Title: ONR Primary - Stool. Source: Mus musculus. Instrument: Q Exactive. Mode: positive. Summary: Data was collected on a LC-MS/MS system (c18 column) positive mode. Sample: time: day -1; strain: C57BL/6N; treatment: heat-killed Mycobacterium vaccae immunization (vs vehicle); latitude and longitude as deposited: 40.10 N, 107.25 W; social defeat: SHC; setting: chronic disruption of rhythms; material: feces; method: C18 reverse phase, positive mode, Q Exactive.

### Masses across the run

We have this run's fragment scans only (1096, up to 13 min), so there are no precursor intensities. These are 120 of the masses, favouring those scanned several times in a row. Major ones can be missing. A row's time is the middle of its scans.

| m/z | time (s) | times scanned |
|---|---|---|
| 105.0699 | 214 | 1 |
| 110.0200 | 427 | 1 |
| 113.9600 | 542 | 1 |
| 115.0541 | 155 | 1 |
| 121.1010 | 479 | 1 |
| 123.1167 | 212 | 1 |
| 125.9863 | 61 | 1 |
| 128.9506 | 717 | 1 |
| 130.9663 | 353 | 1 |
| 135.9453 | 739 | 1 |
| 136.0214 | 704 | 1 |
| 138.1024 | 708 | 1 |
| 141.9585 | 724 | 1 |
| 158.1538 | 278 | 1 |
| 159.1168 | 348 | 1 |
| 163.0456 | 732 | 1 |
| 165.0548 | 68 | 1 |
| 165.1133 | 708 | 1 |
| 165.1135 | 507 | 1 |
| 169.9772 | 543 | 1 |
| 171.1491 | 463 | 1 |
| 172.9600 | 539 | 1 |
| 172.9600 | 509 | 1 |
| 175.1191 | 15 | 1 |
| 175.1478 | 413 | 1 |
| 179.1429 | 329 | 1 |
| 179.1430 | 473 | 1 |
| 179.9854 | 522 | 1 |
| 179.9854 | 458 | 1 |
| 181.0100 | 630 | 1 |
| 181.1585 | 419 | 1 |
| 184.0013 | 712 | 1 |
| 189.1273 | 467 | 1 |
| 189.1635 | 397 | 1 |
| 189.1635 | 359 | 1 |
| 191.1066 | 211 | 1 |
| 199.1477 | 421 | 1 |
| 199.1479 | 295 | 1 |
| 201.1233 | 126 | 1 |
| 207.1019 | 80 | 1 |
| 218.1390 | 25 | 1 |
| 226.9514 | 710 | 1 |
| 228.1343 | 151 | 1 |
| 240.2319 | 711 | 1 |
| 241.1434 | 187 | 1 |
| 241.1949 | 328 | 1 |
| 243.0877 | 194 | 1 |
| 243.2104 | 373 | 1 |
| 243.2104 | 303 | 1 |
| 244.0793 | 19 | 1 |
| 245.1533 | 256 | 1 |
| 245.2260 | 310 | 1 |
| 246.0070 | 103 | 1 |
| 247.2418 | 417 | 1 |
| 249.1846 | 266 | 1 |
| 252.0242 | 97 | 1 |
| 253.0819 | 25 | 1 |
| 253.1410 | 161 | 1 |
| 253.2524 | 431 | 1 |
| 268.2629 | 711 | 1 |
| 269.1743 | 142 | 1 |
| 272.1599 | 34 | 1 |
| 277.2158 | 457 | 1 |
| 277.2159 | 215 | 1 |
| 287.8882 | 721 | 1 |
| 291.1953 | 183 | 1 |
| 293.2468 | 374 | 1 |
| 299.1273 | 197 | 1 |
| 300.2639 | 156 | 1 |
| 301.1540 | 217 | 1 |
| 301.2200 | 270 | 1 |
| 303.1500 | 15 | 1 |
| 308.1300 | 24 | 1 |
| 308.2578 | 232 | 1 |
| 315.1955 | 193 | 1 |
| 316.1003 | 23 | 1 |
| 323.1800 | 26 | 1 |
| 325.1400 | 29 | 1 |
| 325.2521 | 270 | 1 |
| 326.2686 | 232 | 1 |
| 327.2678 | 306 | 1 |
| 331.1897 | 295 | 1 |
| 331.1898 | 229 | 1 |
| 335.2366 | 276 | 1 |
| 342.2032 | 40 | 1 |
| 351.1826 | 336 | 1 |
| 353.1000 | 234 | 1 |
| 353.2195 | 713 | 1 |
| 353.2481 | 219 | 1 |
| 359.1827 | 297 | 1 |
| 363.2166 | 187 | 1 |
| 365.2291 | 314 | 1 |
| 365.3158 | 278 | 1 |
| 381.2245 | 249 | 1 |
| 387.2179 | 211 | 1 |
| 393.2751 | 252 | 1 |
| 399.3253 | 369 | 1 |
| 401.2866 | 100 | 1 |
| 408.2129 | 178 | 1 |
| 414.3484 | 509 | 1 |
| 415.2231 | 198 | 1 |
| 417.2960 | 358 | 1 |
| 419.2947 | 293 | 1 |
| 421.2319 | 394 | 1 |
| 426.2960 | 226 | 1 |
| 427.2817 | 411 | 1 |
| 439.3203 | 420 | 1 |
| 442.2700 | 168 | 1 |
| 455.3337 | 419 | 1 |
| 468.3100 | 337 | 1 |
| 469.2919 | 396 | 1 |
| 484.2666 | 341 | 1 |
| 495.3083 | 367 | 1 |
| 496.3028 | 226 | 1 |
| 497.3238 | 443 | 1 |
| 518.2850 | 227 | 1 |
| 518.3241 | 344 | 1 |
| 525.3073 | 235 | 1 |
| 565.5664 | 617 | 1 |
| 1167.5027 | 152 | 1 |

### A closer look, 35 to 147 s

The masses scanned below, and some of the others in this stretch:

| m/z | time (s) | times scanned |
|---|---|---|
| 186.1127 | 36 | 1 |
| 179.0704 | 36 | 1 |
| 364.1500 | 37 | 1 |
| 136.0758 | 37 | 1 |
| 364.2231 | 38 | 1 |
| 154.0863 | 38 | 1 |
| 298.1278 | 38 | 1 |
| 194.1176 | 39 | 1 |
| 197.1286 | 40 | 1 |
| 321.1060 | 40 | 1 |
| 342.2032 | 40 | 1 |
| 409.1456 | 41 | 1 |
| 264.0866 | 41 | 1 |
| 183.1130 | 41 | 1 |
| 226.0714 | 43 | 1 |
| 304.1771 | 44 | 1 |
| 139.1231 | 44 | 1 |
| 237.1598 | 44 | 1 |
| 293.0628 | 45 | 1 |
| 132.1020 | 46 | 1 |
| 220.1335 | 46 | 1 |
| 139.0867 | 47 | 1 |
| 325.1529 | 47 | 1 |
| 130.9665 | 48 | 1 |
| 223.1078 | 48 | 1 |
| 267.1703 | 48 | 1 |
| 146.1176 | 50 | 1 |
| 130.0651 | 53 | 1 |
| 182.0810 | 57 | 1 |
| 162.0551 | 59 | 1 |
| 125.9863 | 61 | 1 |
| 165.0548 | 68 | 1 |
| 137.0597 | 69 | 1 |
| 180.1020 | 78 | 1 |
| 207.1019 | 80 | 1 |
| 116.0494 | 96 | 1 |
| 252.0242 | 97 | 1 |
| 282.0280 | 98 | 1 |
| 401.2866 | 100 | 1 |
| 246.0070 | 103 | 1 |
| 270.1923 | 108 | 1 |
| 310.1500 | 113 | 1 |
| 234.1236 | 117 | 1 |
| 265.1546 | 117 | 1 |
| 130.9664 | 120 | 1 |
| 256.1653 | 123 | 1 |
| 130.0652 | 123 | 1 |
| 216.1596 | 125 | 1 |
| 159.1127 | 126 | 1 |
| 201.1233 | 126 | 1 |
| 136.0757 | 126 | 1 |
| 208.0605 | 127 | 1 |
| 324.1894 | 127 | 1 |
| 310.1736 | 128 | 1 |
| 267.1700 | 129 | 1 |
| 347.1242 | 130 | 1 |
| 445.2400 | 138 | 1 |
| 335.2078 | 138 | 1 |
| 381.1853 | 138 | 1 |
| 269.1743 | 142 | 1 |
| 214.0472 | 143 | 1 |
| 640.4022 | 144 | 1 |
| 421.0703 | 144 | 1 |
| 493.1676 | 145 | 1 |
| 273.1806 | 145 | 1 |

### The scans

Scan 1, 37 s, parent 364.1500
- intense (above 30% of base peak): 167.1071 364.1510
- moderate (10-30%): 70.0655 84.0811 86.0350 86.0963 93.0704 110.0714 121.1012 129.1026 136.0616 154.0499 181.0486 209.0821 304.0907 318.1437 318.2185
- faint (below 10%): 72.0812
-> Formula C17H21N3O6 ([M+H]+), rings plus double bonds: 9. No structure assigned.
Peak formulas, by exact mass: 70.0655 C4H8N+; 72.0812 C4H10N+; 84.0811 C5H10N+; 86.0963 C5H12N+; 93.0704 C7H9+; 110.0714 C5H8N3+; 121.1012 C9H13+; 129.1026 C6H13N2O+; 154.0499 C7H8NO3+; 167.1071 C10H15O2+; 318.1437 C16H20N3O4+ (CH2O2 lost); 364.1510 C17H22N3O6+ precursor

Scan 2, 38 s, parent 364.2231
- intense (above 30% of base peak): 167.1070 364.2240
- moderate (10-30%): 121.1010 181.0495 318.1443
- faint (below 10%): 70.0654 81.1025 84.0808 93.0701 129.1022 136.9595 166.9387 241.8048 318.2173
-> Ion formula probably C19H30N3O4+.
Peak formulas, by exact mass: 70.0654 C4H8N+; 84.0808 C5H10N+; 93.0701 C7H9+; 121.1010 C9H13+; 129.1022 C6H13N2O+; 167.1070 C10H15O2+; 181.0495 C9H9O4+; 318.2173 C18H28N3O2+ (CH2O2 lost); 364.2240 C19H30N3O4+ precursor

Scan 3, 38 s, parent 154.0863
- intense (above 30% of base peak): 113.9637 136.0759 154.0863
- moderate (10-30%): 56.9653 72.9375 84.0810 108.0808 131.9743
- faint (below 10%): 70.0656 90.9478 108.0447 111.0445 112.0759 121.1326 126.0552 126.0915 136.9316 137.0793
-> The ion is C8H12NO2+.
Peak formulas, by exact mass: 70.0656 C4H8N+ (C4H4O2 lost); 84.0810 C5H10N+ (C3H2O2 lost); 108.0447 C6H6NO+ (C2H6O lost); 108.0808 C7H10N+ (CH2O2 lost); 126.0915 C7H12NO+ (CO lost); 136.0759 C8H10NO+ (H2O lost); 154.0863 C8H12NO2+ precursor

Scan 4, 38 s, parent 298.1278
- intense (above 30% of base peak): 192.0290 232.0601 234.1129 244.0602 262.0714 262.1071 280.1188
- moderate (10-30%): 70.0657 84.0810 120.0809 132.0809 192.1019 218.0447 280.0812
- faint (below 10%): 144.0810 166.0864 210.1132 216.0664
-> Ion formula probably C14H20NO6+. This scan alone may not settle the call.
Candidates for C14H19NO6 [M+H]+, with the chance of each: O=C(O)C(Cc1ccccc1)NCC1(O)OCC(O)C1O (15%); O=C(O)C(Cc1ccccc1)NCC(=O)C(O)C(O)CO (12%); not listed (73%)
Peak formulas, by exact mass: 70.0657 C4H8N+; 84.0810 C5H10N+; 120.0809 C8H10N+; 132.0809 C9H10N+; 144.0810 C10H10N+; 166.0864 C9H12NO2+; 192.1019 C11H14NO2+; 210.1132 C11H16NO3+ (C3H4O3 lost); 216.0664 C12H10NO3+; 218.0447 C11H8NO4+; 232.0601 C12H10NO4+; 234.1129 C13H16NO3+ (CH2O2 + H2O lost); 262.1071 C14H16NO4+ (2 H2O lost); 280.1188 C14H18NO5+ (H2O lost)

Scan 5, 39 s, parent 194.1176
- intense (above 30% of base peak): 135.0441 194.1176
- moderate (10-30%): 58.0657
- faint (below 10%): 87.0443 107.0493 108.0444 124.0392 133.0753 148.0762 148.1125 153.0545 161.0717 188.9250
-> [M]+ of C11H16NO2; best candidate, uncertain: (4-carboxyphenyl)methyl-trimethylazanium, C[N+](C)(C)Cc1ccc(C(=O)O)cc1.
Candidates for C11H16NO2 [M]+, with the chance of each: (4-carboxyphenyl)methyl-trimethylazanium, C[N+](C)(C)Cc1ccc(C(=O)O)cc1 (56%); (3-carboxyphenyl)methyl-trimethylazanium, C[N+](C)(C)Cc1cccc(C(=O)O)c1 (6%); not listed (38%)
Peak formulas, by exact mass: 58.0657 C3H8N+; 107.0493 C7H7O+ (C4H9NO lost); 135.0441 C8H7O2+ (C3H9N lost); 148.1125 C10H14N+ (CH2O2 lost); 194.1176 C11H16NO2+ precursor

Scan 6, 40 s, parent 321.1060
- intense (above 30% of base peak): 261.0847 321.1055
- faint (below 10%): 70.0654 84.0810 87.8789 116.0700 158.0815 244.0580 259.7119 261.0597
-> Ion formula probably C13H18N2NaO6+. This scan alone may not settle the call.
Peak formulas, by exact mass: 70.0654 C4H8N+; 158.0815 C7H12NO3+; 244.0580 C11H11NNaO4+ (C2H7NO2 lost); 261.0847 C11H14N2NaO4+ (C2H4O2 lost); 321.1055 C13H18N2NaO6+ precursor

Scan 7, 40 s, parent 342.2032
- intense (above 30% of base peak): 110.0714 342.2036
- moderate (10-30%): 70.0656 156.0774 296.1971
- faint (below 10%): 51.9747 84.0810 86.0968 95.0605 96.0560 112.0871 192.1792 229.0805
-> Ion C16H28N3O5+, likely [M+H]+ of C16H27N3O5; structure open. Likely class: Carboxylic acids and derivatives.
Candidates for C16H27N3O5 [M+H]+, with the chance of each: O=C(CC(O)CCCCCCCO)NC(Cc1cnc[nH]1)C(=O)O (in silico) (16%); not listed (84%)
Peak formulas, by exact mass: 70.0656 C4H8N+; 84.0810 C5H10N+; 86.0968 C5H12N+; 95.0605 C5H7N2+; 96.0560 C4H6N3+; 110.0714 C5H8N3+; 112.0871 C5H10N3+; 156.0774 C6H10N3O2+; 296.1971 C15H26N3O3+ (CH2O2 lost); 342.2036 C16H28N3O5+ precursor

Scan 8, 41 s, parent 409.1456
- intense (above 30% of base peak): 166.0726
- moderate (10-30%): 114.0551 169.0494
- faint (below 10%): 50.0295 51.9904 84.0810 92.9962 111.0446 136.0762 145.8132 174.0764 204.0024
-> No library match. Ranked ion formulas (unconfirmed): C16H21N6O7+ 0.10. Fragments with one fitting formula: 166.0726 C6H8N5O+, 136.0762 C8H10NO+, 114.0551 C5H8NO2+, 111.0446 C6H7O2+, 84.0810 C5H10N+.

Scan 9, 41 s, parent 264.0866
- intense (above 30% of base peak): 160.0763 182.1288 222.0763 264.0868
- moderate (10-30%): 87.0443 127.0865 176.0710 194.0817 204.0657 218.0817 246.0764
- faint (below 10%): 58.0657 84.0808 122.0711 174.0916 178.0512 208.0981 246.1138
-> Ion formula probably C13H14NO5+. This ion alone may not settle the call.
Peak formulas, by exact mass: 58.0657 C3H8N+; 84.0808 C5H10N+; 87.0443 C4H7O2+; 160.0763 C10H10NO+; 174.0916 C11H12NO+ (C2H2O4 lost); 176.0710 C10H10NO2+ (C3H4O3 lost); 194.0817 C10H12NO3+ (C3H2O2 lost); 204.0657 C11H10NO3+ (C2H4O2 lost); 218.0817 C12H12NO3+ (CH2O2 lost); 222.0763 C11H12NO4+ (C2H2O lost); 246.0764 C13H12NO4+ (H2O lost); 264.0868 C13H14NO5+ precursor

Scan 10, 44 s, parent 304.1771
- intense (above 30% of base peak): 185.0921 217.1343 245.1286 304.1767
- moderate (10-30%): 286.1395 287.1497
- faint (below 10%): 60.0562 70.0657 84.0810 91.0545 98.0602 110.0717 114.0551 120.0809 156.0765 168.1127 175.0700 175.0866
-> [M+H]+ of C15H21N5O2; a weak lead is N=C(N)NCCCC1NC(=O)C(Cc2ccccc2)NC1=O or something close to it. This scan alone may not settle the call.
Peak formulas, by exact mass: 70.0657 C4H8N+; 84.0810 C5H10N+; 91.0545 C7H7+; 98.0602 C5H8NO+; 110.0717 C5H8N3+; 114.0551 C5H8NO2+; 120.0809 C8H10N+; 156.0765 C6H10N3O2+; 168.1127 C8H14N3O+; 175.0866 C10H11N2O+; 217.1343 C13H17N2O+ (C2H5N3O lost); 245.1286 C14H17N2O2+ (CH5N3 lost); 287.1497 C15H19N4O2+ (NH3 lost); 304.1767 C15H22N5O2+ precursor

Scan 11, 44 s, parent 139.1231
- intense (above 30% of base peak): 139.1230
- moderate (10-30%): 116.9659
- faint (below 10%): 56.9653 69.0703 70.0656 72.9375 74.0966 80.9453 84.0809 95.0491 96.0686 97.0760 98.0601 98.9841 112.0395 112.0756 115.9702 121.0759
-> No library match. Formula: undetermined. Precursor loses C3H6 to 97.0760. Fragments with one fitting formula: 97.0760 C5H9N2+, 84.0809 C5H10N+, 70.0656 C4H8N+, 69.0703 C5H9+.

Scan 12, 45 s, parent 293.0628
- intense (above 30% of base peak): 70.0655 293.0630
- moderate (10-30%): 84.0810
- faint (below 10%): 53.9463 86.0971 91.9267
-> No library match. Formula: undetermined. Fragments with one fitting formula: 86.0971 C5H12N+, 84.0810 C5H10N+, 70.0655 C4H8N+. Possible markers: 86.0971 (leucine or isoleucine immonium), 84.0810 (lysine or pipecolate immonium), 70.0655 (proline immonium).

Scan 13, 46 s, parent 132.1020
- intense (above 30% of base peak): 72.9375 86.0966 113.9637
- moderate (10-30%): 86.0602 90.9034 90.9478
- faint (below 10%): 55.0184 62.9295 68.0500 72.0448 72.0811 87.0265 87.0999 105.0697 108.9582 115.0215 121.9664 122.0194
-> Ion C6H14NO2+, likely [M+H]+ of C6H13NO2; structure open. Much of the strong signal is not assigned to this ion.

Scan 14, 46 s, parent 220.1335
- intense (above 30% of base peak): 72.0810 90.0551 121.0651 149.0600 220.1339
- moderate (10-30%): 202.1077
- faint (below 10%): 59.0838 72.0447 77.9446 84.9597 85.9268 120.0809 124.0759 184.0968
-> Ion formula probably C13H18NO2+.
Peak formulas, by exact mass: 72.0447 C3H6NO+; 72.0810 C4H10N+; 90.0551 C3H8NO2+; 120.0809 C8H10N+; 121.0651 C8H9O+ (C5H9NO lost); 124.0759 C7H10NO+ (C6H8O lost); 149.0600 C9H9O2+ (C4H9N lost); 220.1339 C13H18NO2+ precursor

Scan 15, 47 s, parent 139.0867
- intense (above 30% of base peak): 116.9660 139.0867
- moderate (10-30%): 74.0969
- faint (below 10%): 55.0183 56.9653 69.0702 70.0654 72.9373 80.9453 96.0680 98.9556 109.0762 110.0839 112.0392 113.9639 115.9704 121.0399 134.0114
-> Ion formula probably C7H11N2O+.

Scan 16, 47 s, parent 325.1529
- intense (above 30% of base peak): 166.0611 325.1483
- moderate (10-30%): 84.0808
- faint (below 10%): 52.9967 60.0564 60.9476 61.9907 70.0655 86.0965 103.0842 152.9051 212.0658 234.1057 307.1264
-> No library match. Formula: undetermined. Fragments with one fitting formula: 86.0965 C5H12N+, 84.0808 C5H10N+, 70.0655 C4H8N+.

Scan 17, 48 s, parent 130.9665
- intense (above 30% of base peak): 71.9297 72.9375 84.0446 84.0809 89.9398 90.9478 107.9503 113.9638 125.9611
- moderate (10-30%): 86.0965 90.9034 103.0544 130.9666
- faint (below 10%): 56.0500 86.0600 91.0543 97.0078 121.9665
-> Reads as inorganic or metal-containing ion.

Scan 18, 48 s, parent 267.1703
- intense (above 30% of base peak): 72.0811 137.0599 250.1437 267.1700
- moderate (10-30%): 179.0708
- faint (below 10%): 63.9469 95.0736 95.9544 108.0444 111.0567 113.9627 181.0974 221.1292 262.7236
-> [M+H]+ of C14H22N2O3, probably COc1cc(CCC(=O)NCCCCN)ccc1O. Likely class: Phenols.
Candidates for C14H22N2O3 [M+H]+, with the chance of each: COc1cc(CCC(=O)NCCCCN)ccc1O (76%); not listed (24%)
Peak formulas, by exact mass: 72.0811 C4H10N+; 108.0444 C6H6NO+; 137.0599 C8H9O2+; 179.0708 C10H11O3+ (C4H12N2 lost); 181.0974 C9H13N2O2+ (C5H10O lost); 221.1292 C12H17N2O2+ (C2H6O lost); 250.1437 C14H20NO3+ (NH3 lost); 267.1700 C14H23N2O3+ precursor

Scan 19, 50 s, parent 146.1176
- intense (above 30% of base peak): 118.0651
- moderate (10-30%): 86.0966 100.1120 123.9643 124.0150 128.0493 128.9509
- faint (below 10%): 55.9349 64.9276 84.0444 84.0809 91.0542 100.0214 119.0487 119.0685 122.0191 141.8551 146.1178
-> The ion is C7H16NO2+.

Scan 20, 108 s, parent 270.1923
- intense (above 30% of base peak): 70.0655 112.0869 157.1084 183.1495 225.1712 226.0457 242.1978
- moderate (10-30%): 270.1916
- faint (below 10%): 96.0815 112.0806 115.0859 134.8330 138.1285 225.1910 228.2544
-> Ion formula probably C12H24N5O2+.
Candidates, with the chance of each: cyclo(L-Leu-Arg), CC(C)CC1NC(=O)C(CCCNC(=N)N)NC1=O as [M+H]+ (8%); CCC(C)C(NC(=O)C(N)CCCN=C(N)N)C(=O)O as [M+H-H2O]+ (5%); not listed (87%)
Peak formulas, by exact mass: 70.0655 C4H8N+; 96.0815 C6H10N+; 112.0869 C5H10N3+; 115.0859 C5H11N2O+; 138.1285 C9H16N+; 157.1084 C6H13N4O+; 183.1495 C10H19N2O+ (C2H5N3O lost); 225.1712 C11H21N4O+ (CH3NO lost); 242.1978 C11H24N5O+ (CO lost); 270.1916 C12H24N5O2+ precursor

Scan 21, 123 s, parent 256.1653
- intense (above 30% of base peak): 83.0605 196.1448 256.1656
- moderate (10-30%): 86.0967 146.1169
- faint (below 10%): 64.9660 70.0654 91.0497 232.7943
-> Ion formula probably C12H22N3O3+. Likely class: Carboxylic acids and derivatives.
Candidates for C12H21N3O3 [M+H]+, with the chance of each: COC(=O)C(CC(C)C)NC(=O)C1CCC(N)=N1 (in silico) (10%); CCC(C)C(NC(=O)C1CCC(N)=N1)C(=O)OC (in silico) (4%); not listed (86%)
Peak formulas, by exact mass: 70.0654 C4H8N+; 83.0605 C4H7N2+; 86.0967 C5H12N+; 91.0497 C2H7N2O2+; 146.1169 C7H16NO2+; 196.1448 C10H18N3O+ (C2H4O2 lost); 256.1656 C12H22N3O3+ precursor

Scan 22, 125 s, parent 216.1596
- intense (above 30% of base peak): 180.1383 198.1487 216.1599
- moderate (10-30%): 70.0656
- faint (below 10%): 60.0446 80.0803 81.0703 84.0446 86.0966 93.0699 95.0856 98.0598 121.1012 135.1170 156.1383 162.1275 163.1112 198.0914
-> Ion C11H22NO3+, likely [M+H]+ of C11H21NO3; structure open.
Peak formulas, by exact mass: 60.0446 C2H6NO+; 70.0656 C4H8N+; 81.0703 C6H9+; 84.0446 C4H6NO+; 86.0966 C5H12N+; 93.0699 C7H9+; 95.0856 C7H11+; 98.0598 C5H8NO+; 121.1012 C9H13+; 135.1170 C10H15+; 156.1383 C9H18NO+ (C2H4O2 lost); 162.1275 C11H16N+ (3 H2O lost); 163.1112 C11H15O+ (2 H2O + NH3 lost); 180.1383 C11H18NO+ (2 H2O lost); 198.1487 C11H20NO2+ (H2O lost); 216.1599 C11H22NO3+ precursor

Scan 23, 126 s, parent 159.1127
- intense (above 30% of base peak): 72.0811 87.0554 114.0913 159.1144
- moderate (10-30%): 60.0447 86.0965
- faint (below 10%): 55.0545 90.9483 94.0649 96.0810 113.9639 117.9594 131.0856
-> Ion C7H15N2O2+, likely [M+H]+ of C7H14N2O2; structure open. Likely class: Carboxylic acids and derivatives.
Peak formulas, by exact mass: 55.0545 C4H7+; 60.0447 C2H6NO+ (C5H9NO lost); 72.0811 C4H10N+ (C3H5NO2 lost); 86.0965 C5H12N+ (C2H3NO2 lost); 87.0554 C3H7N2O+ (C4H8O lost); 94.0649 C6H8N+; 96.0810 C6H10N+ (CH5NO2 lost); 114.0913 C6H12NO+ (CH3NO lost); 159.1144 C7H15N2O2+ precursor

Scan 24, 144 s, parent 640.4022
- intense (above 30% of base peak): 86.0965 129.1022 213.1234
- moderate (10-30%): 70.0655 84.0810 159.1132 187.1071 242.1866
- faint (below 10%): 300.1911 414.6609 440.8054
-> Ion C30H54N7O8+, likely [M+H]+ of C30H53N7O8; structure open. Likely class: Polypeptides.
Candidates for C30H53N7O8 [M+H]+, with the chance of each: CCC(C)C(NC(=O)C(NC(=O)C(N)CO)C(C)C)C(=O)NC(CCCCN)C(=O)N1CCCC1C(=O)N1CCCC1C(=O)O (in silico) (14%); not listed (86%)
Peak formulas, by exact mass: 70.0655 C4H8N+; 84.0810 C5H10N+; 86.0965 C5H12N+; 129.1022 C6H13N2O+; 159.1132 C7H15N2O2+; 187.1071 C8H15N2O3+; 213.1234 C10H17N2O3+; 242.1866 C12H24N3O2+; 300.1911 C14H26N3O4+

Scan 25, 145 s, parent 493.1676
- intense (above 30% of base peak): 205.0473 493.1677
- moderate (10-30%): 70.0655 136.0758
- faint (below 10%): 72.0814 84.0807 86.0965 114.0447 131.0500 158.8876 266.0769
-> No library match. Formula: undetermined. Fragments with one fitting formula: 136.0758 C8H10NO+, 86.0965 C5H12N+, 84.0807 C5H10N+, 72.0814 C4H10N+, 70.0655 C4H8N+. Possible markers: 136.0758 (tyrosine immonium).

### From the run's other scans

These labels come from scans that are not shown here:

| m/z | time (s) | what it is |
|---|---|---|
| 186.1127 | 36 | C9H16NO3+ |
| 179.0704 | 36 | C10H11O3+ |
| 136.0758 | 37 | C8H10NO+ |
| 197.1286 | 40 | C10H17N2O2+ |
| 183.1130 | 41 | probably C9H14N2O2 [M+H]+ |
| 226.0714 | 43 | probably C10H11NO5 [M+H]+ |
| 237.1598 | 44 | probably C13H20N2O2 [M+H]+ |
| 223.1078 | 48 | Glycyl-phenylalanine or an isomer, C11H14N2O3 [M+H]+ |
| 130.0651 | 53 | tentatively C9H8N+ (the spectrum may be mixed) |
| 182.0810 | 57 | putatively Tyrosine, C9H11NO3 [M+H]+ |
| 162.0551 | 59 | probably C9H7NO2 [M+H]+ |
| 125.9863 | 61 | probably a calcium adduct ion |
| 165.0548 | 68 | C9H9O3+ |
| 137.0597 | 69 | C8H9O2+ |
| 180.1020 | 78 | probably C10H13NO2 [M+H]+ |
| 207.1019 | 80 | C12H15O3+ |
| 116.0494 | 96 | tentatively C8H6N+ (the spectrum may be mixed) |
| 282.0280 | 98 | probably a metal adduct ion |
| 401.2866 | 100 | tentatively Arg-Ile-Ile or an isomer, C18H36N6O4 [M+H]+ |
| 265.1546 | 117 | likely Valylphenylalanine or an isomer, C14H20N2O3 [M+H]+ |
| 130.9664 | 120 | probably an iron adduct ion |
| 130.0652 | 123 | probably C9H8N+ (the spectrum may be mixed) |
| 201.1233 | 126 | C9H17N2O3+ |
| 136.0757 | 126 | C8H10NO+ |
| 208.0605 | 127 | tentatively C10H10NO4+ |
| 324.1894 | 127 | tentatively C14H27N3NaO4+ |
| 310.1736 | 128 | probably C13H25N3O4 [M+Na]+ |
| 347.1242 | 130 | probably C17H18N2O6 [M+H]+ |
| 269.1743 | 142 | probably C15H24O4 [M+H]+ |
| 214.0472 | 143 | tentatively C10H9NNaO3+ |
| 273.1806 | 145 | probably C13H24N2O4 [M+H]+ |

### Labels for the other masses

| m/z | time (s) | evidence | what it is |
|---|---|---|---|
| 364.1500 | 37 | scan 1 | probably C17H21N3O6 [M+H]+ |
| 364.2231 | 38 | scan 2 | tentatively C19H30N3O4+ |
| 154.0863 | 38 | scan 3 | C8H12NO2+ |
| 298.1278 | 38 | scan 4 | tentatively C14H20NO6+ |
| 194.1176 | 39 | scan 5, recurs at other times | tentatively (4-carboxyphenyl)methyl-trimethylazanium, C11H16NO2 [M]+, usually a lab contaminant (perhaps background, or a peak's tail) |
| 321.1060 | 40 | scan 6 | tentatively C13H18N2NaO6+ |
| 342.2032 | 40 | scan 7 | probably C16H27N3O5 [M+H]+ |
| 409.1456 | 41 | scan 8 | not assigned |
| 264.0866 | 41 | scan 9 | tentatively C13H14NO5+ |
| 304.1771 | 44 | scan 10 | tentatively N=C(N)NCCCC1NC(=O)C(Cc2ccccc2)NC1=O or an isomer, C15H21N5O2 [M+H]+ |
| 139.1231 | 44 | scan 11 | not assigned |
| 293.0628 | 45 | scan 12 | not assigned |
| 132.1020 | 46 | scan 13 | probably C6H13NO2 [M+H]+ (the spectrum may be mixed) |
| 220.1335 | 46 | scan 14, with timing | probably [M+H-NH3]+ of the molecule that gives 237.1598 (C13H20N2O2) |
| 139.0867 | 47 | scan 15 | tentatively C7H11N2O+ |
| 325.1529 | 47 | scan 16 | not assigned |
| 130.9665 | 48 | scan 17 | probably an inorganic or metal-containing ion |
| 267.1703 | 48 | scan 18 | likely COc1cc(CCC(=O)NCCCCN)ccc1O, C14H22N2O3 [M+H]+ |
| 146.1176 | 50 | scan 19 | probably C7H16NO2+ |
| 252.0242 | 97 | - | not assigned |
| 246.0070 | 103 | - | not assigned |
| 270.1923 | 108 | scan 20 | tentatively C12H24N5O2+ |
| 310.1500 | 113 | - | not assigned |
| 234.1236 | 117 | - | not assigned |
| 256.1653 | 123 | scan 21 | tentatively C12H22N3O3+ |
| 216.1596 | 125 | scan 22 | probably C11H21NO3 [M+H]+ |
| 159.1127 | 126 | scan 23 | probably C7H14N2O2 [M+H]+ |
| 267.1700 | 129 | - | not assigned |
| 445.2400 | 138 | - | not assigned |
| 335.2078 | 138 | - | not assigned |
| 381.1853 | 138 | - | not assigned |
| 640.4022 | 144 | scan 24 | probably C30H53N7O8 [M+H]+ |
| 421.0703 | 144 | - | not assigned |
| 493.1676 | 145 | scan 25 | not assigned |

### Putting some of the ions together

- At 44 s, 2 masses probably come from one molecule, C13H20N2O2: 237.1598 [M+H]+ and 220.1335 [M+H-NH3]+.